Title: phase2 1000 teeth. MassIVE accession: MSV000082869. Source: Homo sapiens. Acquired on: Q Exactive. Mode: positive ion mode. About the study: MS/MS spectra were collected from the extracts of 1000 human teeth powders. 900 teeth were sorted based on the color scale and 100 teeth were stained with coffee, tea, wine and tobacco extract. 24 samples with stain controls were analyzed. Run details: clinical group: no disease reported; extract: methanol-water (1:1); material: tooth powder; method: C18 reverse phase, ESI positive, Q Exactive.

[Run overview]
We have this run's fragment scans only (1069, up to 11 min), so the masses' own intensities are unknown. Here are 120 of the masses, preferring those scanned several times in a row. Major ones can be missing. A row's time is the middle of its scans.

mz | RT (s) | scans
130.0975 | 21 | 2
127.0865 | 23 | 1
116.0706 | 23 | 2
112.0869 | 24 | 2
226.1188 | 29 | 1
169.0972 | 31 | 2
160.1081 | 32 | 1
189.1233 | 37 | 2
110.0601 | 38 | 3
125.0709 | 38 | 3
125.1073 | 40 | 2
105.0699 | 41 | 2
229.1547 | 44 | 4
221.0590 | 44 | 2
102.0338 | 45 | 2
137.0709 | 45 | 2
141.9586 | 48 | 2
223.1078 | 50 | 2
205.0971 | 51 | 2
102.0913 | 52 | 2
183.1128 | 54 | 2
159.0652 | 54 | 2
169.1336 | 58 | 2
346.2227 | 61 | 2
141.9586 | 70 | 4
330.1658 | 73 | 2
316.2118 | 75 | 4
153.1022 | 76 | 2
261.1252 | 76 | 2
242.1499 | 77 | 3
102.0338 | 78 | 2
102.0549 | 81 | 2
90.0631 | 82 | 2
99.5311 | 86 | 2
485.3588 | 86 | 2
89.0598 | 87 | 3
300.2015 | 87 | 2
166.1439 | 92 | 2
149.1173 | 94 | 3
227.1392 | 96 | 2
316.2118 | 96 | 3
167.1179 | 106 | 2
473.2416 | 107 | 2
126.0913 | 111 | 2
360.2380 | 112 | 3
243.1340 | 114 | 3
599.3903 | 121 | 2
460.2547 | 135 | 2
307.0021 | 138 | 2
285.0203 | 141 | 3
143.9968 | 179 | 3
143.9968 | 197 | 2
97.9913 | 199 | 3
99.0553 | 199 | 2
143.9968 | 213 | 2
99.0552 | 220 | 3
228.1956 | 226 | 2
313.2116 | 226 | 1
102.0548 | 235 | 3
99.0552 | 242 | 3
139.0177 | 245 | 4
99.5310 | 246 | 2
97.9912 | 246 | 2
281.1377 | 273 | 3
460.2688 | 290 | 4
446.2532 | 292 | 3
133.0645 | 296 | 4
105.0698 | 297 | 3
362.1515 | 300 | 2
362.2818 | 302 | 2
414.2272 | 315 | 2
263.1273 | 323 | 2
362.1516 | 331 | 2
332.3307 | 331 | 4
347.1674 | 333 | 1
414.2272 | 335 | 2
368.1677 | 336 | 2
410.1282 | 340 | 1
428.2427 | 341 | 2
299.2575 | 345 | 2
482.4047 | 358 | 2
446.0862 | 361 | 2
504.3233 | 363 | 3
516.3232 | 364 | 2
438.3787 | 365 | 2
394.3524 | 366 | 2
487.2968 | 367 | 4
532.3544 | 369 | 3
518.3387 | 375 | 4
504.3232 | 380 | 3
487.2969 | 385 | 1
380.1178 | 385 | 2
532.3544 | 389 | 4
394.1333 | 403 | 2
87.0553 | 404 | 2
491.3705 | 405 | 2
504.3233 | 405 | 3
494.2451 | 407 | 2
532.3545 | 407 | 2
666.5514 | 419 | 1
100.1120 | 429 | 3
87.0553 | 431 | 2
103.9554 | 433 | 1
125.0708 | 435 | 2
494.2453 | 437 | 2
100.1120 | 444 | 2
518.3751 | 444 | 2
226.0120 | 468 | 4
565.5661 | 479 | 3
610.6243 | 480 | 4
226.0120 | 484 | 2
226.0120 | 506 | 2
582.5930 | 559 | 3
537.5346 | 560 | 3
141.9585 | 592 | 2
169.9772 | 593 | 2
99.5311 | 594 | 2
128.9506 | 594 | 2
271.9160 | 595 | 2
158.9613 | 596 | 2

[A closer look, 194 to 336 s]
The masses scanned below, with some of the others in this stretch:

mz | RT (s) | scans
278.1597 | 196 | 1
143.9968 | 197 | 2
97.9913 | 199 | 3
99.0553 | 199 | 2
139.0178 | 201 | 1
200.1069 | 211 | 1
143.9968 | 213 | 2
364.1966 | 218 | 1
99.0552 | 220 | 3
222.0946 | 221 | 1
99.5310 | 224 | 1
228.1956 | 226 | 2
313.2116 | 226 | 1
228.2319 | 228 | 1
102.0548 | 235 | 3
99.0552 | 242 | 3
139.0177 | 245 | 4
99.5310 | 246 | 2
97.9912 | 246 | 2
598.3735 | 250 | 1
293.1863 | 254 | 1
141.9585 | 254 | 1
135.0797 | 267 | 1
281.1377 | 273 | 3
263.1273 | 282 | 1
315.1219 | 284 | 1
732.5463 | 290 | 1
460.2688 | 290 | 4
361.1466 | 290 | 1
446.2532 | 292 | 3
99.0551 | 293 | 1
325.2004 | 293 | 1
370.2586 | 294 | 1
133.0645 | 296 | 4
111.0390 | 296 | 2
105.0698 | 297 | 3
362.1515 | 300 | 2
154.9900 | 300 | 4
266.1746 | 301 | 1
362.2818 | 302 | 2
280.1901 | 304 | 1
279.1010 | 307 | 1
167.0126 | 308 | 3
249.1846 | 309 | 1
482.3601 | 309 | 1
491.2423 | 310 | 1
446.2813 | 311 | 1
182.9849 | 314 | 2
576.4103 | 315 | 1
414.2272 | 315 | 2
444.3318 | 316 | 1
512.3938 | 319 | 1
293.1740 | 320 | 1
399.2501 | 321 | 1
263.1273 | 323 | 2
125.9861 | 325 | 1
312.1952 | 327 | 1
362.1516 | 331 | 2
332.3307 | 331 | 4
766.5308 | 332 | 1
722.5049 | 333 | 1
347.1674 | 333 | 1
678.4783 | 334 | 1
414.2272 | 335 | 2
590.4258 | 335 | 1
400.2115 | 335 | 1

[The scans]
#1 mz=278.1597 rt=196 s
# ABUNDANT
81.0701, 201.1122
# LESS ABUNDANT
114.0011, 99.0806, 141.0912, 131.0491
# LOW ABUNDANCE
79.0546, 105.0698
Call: Likely formula C12H20O6 ([M+NH4]+, ion C12H24NO6+). Estimated probability 0.94.
Peak formulas, by exact mass: 201.1122 C10H17O4+ (loss of C2H7NO2) | 141.0912 C8H13O2+ | 131.0491 C9H7O+ | 105.0698 C8H9+ | 99.0806 C6H11O+ | 81.0701 C6H9+ | 79.0546 C6H7+
Possible structures for C12H20O6 [M+NH4]+ (probability): 4,6-diacetyloxyhexyl acetate, CC(=O)OCCCC(CCOC(C)=O)OC(C)=O, p=0.24 | 4,5-diacetyloxyhexyl acetate, CC(=O)OCCCC(OC(C)=O)C(C)OC(C)=O, p=0.08 | 2,2-bis(acetyloxymethyl)butyl acetate, CCC(COC(C)=O)(COC(C)=O)COC(C)=O, p=0.05 | 5,6-diacetyloxyhexyl acetate, CC(=O)OCCCCC(COC(C)=O)OC(C)=O, p=0.04 | something else, p=0.59

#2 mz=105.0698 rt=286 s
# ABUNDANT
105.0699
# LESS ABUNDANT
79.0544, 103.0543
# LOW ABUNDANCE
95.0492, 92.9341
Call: The ion is C8H9+.

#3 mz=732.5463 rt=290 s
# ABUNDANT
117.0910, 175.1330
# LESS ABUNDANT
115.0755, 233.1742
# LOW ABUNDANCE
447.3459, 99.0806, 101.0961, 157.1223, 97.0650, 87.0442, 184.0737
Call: [M+NH4]+ of C36H74O13, probably PPG (12), CC(O)COC(C)COC(C)COC(C)COC(C)COC(C)COC(C)COC(C)COC(C)COC(C)COC(C)COC(C)CO. Estimated probability 0.89. Class: Organooxygen compounds.
Peak formulas, by exact mass: 233.1742 C12H25O4+ | 175.1330 C9H19O3+ | 157.1223 C9H17O2+ | 117.0910 C6H13O2+ | 115.0755 C6H11O2+ | 101.0961 C6H13O+ | 99.0806 C6H11O+ | 97.0650 C6H9O+ | 87.0442 C4H7O2+
Possible structures for C36H74O13 [M+NH4]+ (probability): PPG (12), CC(O)COC(C)COC(C)COC(C)COC(C)COC(C)COC(C)COC(C)COC(C)COC(C)COC(C)COC(C)CO, p=0.89 | something else, p=0.11

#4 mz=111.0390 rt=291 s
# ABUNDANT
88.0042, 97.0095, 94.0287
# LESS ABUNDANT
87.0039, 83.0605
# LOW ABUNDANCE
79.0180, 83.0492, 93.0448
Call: Unassigned.

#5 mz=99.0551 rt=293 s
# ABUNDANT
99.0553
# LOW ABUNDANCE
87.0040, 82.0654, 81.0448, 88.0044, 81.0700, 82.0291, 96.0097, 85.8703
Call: Likely formula C4H6N2O ([M+H]+, ion C4H7N2O+).

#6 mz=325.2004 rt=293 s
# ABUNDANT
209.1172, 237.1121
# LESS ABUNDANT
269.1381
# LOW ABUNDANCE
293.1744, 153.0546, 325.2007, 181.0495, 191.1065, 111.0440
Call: Likely formula C18H28O5 ([M+H]+, ion C18H29O5+). Estimated probability 0.84.
Peak formulas, by exact mass: 325.2007 precursor | 293.1744 C17H25O4+ (loss of CH4O) | 269.1381 C14H21O5+ (loss of C4H8) | 237.1121 C13H17O4+ (loss of C5H12O) | 209.1172 C12H17O3+ | 191.1065 C12H15O2+ | 181.0495 C9H9O4+ | 153.0546 C8H9O3+ | 111.0440 C6H7O2+

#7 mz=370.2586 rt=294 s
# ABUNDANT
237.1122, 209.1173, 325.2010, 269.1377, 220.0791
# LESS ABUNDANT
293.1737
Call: The ion is C20H36NO5+. A better scan would help confirm this. Estimated probability 0.97.
Peak formulas, by exact mass: 325.2010 C18H29O5+ (loss of C2H7N) | 293.1737 C17H25O4+ | 269.1377 C14H21O5+ | 209.1173 C12H17O3+
Possible structures for C20H32O5 [M+NH4]+ (probability): PGI2, CCCCCC(O)C=CC1C(O)CC2OC(=CCCCC(=O)O)CC21, p=0.15 | Prostaglandin E2, CCCCCC(O)C=CC1C(O)CC(=O)C1CC=CCCCC(=O)O, p=0.10 | CC(C)(C)OC(=O)OC12CC3CC(C1)CC(C(=O)OC(C)(C)C)(C3)C2, p=0.03 | something else, p=0.72

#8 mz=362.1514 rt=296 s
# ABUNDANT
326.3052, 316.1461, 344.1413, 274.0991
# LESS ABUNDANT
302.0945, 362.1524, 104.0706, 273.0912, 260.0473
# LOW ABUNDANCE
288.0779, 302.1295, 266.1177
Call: Likely formula C20H24ClNO3 ([M+H]+, ion C20H25ClNO3+). Estimated probability 0.94.
Peak formulas, by exact mass: 362.1524 precursor | 344.1413 C20H23ClNO2+ (loss of H2O) | 316.1461 C19H23ClNO+ (loss of CH2O2) | 302.0945 C17H17ClNO2+ (loss of C3H8O) | 288.0779 C16H15ClNO2+ (loss of C4H10O) | 274.0991 C16H17ClNO+ (loss of C4H8O2) | 273.0912 C16H16ClNO+• | 260.0473 C14H11ClNO2+ | 104.0706 C4H10NO2+

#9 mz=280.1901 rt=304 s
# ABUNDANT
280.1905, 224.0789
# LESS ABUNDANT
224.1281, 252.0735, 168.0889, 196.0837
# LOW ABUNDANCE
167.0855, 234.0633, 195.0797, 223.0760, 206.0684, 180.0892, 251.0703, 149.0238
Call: Ion formula probably C16H26NO3+. This ion alone may not settle the call.

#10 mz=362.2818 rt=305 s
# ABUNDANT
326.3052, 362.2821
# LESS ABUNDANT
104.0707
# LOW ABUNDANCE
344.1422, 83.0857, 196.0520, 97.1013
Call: Neutral losses: HCl to 326.3052. Small ions: 104.0707 C4H10NO2+.

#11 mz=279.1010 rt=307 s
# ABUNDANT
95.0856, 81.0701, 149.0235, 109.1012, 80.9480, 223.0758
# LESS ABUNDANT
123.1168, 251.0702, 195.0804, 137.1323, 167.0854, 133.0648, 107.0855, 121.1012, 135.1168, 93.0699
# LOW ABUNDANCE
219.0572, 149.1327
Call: Ion formula probably C18H15O3+. Estimated probability 0.76.
Peak formulas, by exact mass: 251.0702 C16H11O3+ (loss of C2H4) | 223.0758 C15H11O2+ (loss of C3H4O) | 195.0804 C14H11O+ (loss of C4H4O2) | 167.0854 C13H11+ | 149.0235 C8H5O3+ | 133.0648 C9H9O+ | 93.0699 C7H9+ | 81.0701 C6H9+

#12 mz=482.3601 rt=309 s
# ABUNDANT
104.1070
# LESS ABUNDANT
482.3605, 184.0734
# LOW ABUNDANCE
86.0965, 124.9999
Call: Likely the lipid LPC O-16:0 (C24H52NO6P, [M+H]+). Estimated probability 0.84.
Peak formulas, by exact mass: 482.3605 precursor | 184.0734 C5H15NO4P+ | 124.9999 C2H6O4P+ | 104.1070 C5H14NO+ | 86.0965 C5H12N+

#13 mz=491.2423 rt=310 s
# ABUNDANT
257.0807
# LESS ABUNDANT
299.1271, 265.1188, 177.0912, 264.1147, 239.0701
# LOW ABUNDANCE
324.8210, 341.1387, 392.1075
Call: Likely formula C30H34O6 ([M+H]+, ion C30H35O6+). A better scan would help confirm this. Estimated probability 0.70.
Peak formulas, by exact mass: 299.1271 C18H19O4+ | 264.1147 C18H16O2+• | 257.0807 C15H13O4+ | 239.0701 C15H11O3+ | 177.0912 C11H13O2+

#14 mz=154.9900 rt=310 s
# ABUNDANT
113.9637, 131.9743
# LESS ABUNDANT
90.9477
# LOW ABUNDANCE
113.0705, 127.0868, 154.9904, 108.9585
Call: Reads as inorganic or metal-containing ion. Estimated probability 0.80.

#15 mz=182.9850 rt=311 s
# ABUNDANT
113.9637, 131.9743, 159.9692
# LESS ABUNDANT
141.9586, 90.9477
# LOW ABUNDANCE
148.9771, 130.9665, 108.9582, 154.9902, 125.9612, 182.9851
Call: Reads as inorganic or metal-containing ion. Estimated probability 0.80.

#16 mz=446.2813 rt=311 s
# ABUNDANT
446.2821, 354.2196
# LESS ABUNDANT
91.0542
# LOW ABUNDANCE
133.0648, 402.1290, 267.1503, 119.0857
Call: Tentatively Strepthonium A, CC(C)(C)CC(C)(C)c1ccc(OCCOCC[N+](C)(C)Cc2ccccc2)c(Cl)c1 (C27H41ClNO2, [M]+). Estimated probability 0.65. Class: Benzene and substituted derivatives.
Peak formulas, by exact mass: 446.2821 precursor | 354.2196 C20H33ClNO2+ (loss of C7H8) | 267.1503 C16H24ClO+ | 133.0648 C9H9O+ | 91.0542 C7H7+
Possible structures for C27H41ClNO2 [M]+ (probability): Strepthonium A, CC(C)(C)CC(C)(C)c1ccc(OCCOCC[N+](C)(C)Cc2ccccc2)c(Cl)c1, p=0.65 | something else, p=0.35

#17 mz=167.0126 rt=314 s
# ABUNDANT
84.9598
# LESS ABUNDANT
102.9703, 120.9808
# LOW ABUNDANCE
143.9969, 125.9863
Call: Reads as inorganic or metal-containing ion. Estimated probability 0.80.

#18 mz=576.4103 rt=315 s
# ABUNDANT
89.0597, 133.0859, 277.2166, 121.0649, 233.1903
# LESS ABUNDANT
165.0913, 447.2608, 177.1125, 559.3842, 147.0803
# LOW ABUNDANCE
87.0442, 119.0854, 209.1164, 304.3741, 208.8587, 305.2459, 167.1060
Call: Tentatively Anapoe-X-114, CC(C)(C)CC(C)(C)c1ccc(OCCOCCOCCOCCOCCOCCOCCOCCO)cc1 (C30H54O9, [M+NH4]+). Estimated probability 0.52.
Peak formulas, by exact mass: 559.3842 C30H55O9+ (loss of NH3) | 447.2608 C22H39O9+ | 277.2166 C18H29O2+ | 233.1903 C16H25O+ | 209.1164 C12H17O3+ | 177.1125 C8H17O4+ | 167.1060 C10H15O2+ | 165.0913 C10H13O2+ | 147.0803 C10H11O+ | 133.0859 C6H13O3+ | 121.0649 C8H9O+ | 119.0854 C9H11+ | 89.0597 C4H9O2+ | 87.0442 C4H7O2+
Possible structures for C30H54O9 [M+NH4]+ (probability): Anapoe-X-114, CC(C)(C)CC(C)(C)c1ccc(OCCOCCOCCOCCOCCOCCOCCOCCO)cc1, p=0.52 | CCCCCCCCc1ccc(OCCOCCOCCOCCOCCOCCOCCOCCO)cc1, p=0.11 | something else, p=0.37

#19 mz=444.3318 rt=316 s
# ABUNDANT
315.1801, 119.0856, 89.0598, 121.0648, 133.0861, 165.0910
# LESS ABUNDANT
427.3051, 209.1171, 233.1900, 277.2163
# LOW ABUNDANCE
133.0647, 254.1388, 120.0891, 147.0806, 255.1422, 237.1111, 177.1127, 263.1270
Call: [M+NH4]+ of C24H42O6, probably CC(C)(C)CC(C)(C)c1ccc(OCCOCCOCCOCCOCCO)cc1. Estimated probability 0.75.
Peak formulas, by exact mass: 427.3051 C24H43O6+ (loss of NH3) | 315.1801 C16H27O6+ | 233.1900 C16H25O+ | 209.1171 C12H17O3+ | 165.0910 C10H13O2+ | 147.0806 C10H11O+ | 133.0647 C9H9O+ | 121.0648 C8H9O+ | 119.0856 C9H11+
Possible structures for C24H42O6 [M+NH4]+ (probability): CC(C)(C)CC(C)(C)c1ccc(OCCOCCOCCOCCOCCO)cc1, p=0.75 | something else, p=0.25

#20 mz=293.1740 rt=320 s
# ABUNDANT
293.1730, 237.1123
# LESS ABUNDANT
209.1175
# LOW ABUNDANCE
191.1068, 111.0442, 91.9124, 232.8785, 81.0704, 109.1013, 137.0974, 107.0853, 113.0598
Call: Neutral losses: C4H8 to 237.1123. Tentative formulas, best first: C17H25O4+ 0.79. If right, neutral C17H24O4, [M+H]+. Assuming C17H25O4+: assigned ions: 237.1123 C13H17O4+, 209.1175 C12H17O3+, 191.1068 C12H15O2+, 113.0598 C6H9O2+, 111.0442 C6H7O2+, 109.1013 C8H13+, 107.0853 C8H11+, 81.0704 C6H9+.

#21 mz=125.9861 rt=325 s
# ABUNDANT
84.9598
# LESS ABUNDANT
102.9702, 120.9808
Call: Likely calcium adduct ion: CaC3H4NO2+. Estimated probability 0.65.

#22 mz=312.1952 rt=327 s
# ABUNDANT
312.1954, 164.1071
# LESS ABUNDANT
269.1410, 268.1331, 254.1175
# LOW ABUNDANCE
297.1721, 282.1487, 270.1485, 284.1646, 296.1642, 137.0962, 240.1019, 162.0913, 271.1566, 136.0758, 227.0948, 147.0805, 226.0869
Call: [M+H]+ of C20H25NO2; a weak lead is CC1=CC(=O)C(C(C)C)=CC1=Nc1cc(C(C)C)c(O)cc1C or something close to it. Estimated probability 0.51.
Peak formulas, by exact mass: 312.1954 precursor | 297.1721 C19H23NO2+• | 296.1642 C19H22NO2+ (loss of CH4) | 284.1646 C18H22NO2+ (loss of C2H4) | 282.1487 C18H20NO2+ (loss of C2H6) | 270.1485 C17H20NO2+ (loss of C3H6) | 269.1410 C17H19NO2+• | 268.1331 C17H18NO2+ (loss of C3H8) | 254.1175 C16H16NO2+ (loss of C4H10) | 240.1019 C15H14NO2+ (loss of C5H12) | 164.1071 C10H14NO+ | 162.0913 C10H12NO+ | 147.0805 C10H11O+ | 137.0962 C9H13O+ | 136.0758 C8H10NO+
Possible structures for C20H25NO2 [M+H]+ (probability): CC1=CC(=O)C(C(C)C)=CC1=Nc1cc(C(C)C)c(O)cc1C, p=0.41 | something else, p=0.59

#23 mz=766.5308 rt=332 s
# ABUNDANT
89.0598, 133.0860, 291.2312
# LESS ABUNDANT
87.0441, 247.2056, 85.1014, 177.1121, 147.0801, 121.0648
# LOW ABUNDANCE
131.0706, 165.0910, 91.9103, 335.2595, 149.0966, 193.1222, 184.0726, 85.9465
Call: [M+NH4]+ of C39H72O13; a weak lead is CCCCCCCCCc1ccc(OCCOCCOCCOCCOCCOCCOCCOCCOCCOCCOCCOCCO)cc1 or something close to it. Estimated probability 0.52.
Peak formulas, by exact mass: 335.2595 C21H35O3+ | 291.2312 C19H31O2+ | 247.2056 C17H27O+ | 177.1121 C8H17O4+ | 165.0910 C10H13O2+ | 147.0801 C10H11O+ | 133.0860 C6H13O3+ | 131.0706 C6H11O3+ | 121.0648 C8H9O+ | 89.0598 C4H9O2+ | 87.0441 C4H7O2+ | 85.1014 C6H13+
Possible structures for C39H72O13 [M+NH4]+ (probability): CCCCCCCCCc1ccc(OCCOCCOCCOCCOCCOCCOCCOCCOCCOCCOCCOCCO)cc1, p=0.33 | CCCCCCC(C)(C)c1ccc(OCCOCCOCCOCCOCCOCCOCCOCCOCCOCCOCCOCCO)cc1, p=0.04 | something else, p=0.63

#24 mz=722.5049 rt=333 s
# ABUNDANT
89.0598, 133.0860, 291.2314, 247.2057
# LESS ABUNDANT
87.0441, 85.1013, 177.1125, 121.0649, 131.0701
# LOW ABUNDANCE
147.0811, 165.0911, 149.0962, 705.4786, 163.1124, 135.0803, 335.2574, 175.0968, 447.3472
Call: [M+NH4]+ of C37H68O12; a weak lead is CCCCCCCCCc1ccc(OCCOCCOCCOCCOCCOCCOCCOCCOCCOCCOCCO)cc1 or something close to it. Estimated probability 0.52.
Peak formulas, by exact mass: 705.4786 C37H69O12+ (loss of NH3) | 335.2574 C21H35O3+ | 291.2314 C19H31O2+ | 247.2057 C17H27O+ | 177.1125 C8H17O4+ | 175.0968 C8H15O4+ | 165.0911 C10H13O2+ | 163.1124 C11H15O+ | 149.0962 C10H13O+ | 147.0811 C10H11O+ | 135.0803 C9H11O+ | 133.0860 C6H13O3+ | 131.0701 C6H11O3+ | 121.0649 C8H9O+ | 89.0598 C4H9O2+ | 87.0441 C4H7O2+ | 85.1013 C6H13+
Possible structures for C37H68O12 [M+NH4]+ (probability): CCCCCCCCCc1ccc(OCCOCCOCCOCCOCCOCCOCCOCCOCCOCCOCCO)cc1, p=0.37 | CCCCCCC(C)(C)c1ccc(OCCOCCOCCOCCOCCOCCOCCOCCOCCOCCOCCO)cc1, p=0.11 | CCC(C)CCC(CC)c1ccc(OCCOCCOCCOCCOCCOCCOCCOCCOCCOCCOCCO)cc1, p=0.06 | something else, p=0.46

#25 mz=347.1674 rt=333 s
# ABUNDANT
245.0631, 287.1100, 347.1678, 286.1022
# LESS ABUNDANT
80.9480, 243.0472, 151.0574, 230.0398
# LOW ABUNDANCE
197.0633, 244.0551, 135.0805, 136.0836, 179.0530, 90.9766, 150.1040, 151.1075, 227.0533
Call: Small ions: 135.0805 C9H11O+. Tentative formulas, best first: C20H27O3S+ 0.28.

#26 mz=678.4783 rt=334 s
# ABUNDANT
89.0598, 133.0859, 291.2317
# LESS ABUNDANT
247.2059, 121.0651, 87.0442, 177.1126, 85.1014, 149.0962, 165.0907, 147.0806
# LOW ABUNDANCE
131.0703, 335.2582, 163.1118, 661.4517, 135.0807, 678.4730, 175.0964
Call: [M+NH4]+ of C35H64O11; a weak lead is CCCCCCCCCc1ccc(OCCOCCOCCOCCOCCOCCOCCOCCOCCOCCO)cc1 or something close to it. Estimated probability 0.52.
Peak formulas, by exact mass: 678.4730 precursor | 661.4517 C35H65O11+ (loss of NH3) | 335.2582 C21H35O3+ | 291.2317 C19H31O2+ | 247.2059 C17H27O+ | 177.1126 C8H17O4+ | 165.0907 C10H13O2+ | 163.1118 C11H15O+ | 149.0962 C10H13O+ | 147.0806 C10H11O+ | 135.0807 C9H11O+ | 133.0859 C6H13O3+ | 131.0703 C6H11O3+ | 121.0651 C8H9O+ | 89.0598 C4H9O2+ | 87.0442 C4H7O2+ | 85.1014 C6H13+
Possible structures for C35H64O11 [M+NH4]+ (probability): CCCCCCCCCc1ccc(OCCOCCOCCOCCOCCOCCOCCOCCOCCOCCO)cc1, p=0.18 | CCCCCCC(C)(C)c1ccc(OCCOCCOCCOCCOCCOCCOCCOCCOCCOCCO)cc1, p=0.14 | CC(C)CC(C)CC(C)c1ccc(OCCOCCOCCOCCOCCOCCOCCOCCOCCOCCO)cc1, p=0.06 | something else, p=0.62

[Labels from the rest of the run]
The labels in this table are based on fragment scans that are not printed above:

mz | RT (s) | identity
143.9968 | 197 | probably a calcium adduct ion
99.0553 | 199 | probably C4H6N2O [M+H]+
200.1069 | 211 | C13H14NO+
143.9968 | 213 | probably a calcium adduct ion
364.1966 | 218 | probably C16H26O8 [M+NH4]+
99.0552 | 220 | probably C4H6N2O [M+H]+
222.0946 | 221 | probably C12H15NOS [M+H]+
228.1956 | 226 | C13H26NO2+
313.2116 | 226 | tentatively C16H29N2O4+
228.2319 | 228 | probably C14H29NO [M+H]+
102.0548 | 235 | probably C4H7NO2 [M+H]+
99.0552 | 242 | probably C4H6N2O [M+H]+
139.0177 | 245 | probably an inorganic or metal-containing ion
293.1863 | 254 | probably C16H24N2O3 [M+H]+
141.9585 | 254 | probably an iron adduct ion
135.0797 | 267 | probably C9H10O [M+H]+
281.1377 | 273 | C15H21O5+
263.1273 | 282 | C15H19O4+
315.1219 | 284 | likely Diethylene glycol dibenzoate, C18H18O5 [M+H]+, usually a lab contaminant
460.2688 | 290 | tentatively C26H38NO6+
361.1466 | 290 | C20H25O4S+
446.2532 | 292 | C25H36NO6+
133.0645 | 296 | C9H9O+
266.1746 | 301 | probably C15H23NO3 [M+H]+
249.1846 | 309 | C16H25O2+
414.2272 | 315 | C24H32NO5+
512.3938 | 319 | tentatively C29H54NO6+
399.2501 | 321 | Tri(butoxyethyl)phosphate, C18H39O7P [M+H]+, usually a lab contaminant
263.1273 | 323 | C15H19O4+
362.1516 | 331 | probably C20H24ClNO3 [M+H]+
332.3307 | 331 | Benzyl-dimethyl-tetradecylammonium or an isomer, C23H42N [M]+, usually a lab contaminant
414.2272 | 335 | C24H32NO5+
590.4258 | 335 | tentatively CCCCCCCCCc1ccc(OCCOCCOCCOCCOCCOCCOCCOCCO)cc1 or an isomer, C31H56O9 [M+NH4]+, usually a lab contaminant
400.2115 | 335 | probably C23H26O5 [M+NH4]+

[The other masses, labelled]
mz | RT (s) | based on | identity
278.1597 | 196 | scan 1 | probably C12H20O6 [M+NH4]+
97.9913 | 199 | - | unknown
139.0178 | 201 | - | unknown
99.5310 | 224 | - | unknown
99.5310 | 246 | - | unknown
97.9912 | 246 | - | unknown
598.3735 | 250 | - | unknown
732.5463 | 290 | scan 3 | likely PPG (12), C36H74O13 [M+NH4]+, usually a lab contaminant
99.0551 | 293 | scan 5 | probably C4H6N2O [M+H]+
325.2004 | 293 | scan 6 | probably C18H28O5 [M+H]+
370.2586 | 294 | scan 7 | probably C20H36NO5+
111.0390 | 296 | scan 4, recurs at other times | unknown (perhaps background, or a peak's tail)
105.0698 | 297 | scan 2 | probably C8H9+
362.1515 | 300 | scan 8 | probably C20H24ClNO3 [M+H]+
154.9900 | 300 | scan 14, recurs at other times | probably an inorganic or metal-containing ion (perhaps background, or a peak's tail)
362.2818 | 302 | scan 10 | unknown
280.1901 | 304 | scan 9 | tentatively C16H26NO3+
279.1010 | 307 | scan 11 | tentatively C18H15O3+
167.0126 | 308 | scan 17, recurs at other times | probably an inorganic or metal-containing ion (perhaps background, or a peak's tail)
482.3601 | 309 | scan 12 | likely LPC O-16:0, C24H52NO6P [M+H]+
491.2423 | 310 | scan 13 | probably C30H34O6 [M+H]+
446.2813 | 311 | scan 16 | tentatively Strepthonium A, C27H41ClNO2 [M]+
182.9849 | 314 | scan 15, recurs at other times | probably an inorganic or metal-containing ion (perhaps background, or a peak's tail)
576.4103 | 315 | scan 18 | tentatively Anapoe-X-114, C30H54O9 [M+NH4]+, usually a lab contaminant
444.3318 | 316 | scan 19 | likely CC(C)(C)CC(C)(C)c1ccc(OCCOCCOCCOCCOCCO)cc1, C24H42O6 [M+NH4]+, usually a lab contaminant
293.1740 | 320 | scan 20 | unknown
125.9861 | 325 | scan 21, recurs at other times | probably a calcium adduct ion (perhaps background, or a peak's tail)
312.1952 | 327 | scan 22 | tentatively CC1=CC(=O)C(C(C)C)=CC1=Nc1cc(C(C)C)c(O)cc1C or an isomer, C20H25NO2 [M+H]+
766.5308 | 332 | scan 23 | tentatively CCCCCCCCCc1ccc(OCCOCCOCCOCCOCCOCCOCCOCCOCCOCCOCCOCCO)cc1 or an isomer, C39H72O13 [M+NH4]+, usually a lab contaminant
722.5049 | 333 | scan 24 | tentatively CCCCCCCCCc1ccc(OCCOCCOCCOCCOCCOCCOCCOCCOCCOCCOCCO)cc1 or an isomer, C37H68O12 [M+NH4]+, usually a lab contaminant
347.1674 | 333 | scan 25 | unknown
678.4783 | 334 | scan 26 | tentatively CCCCCCCCCc1ccc(OCCOCCOCCOCCOCCOCCOCCOCCOCCOCCO)cc1 or an isomer, C35H64O11 [M+NH4]+, usually a lab contaminant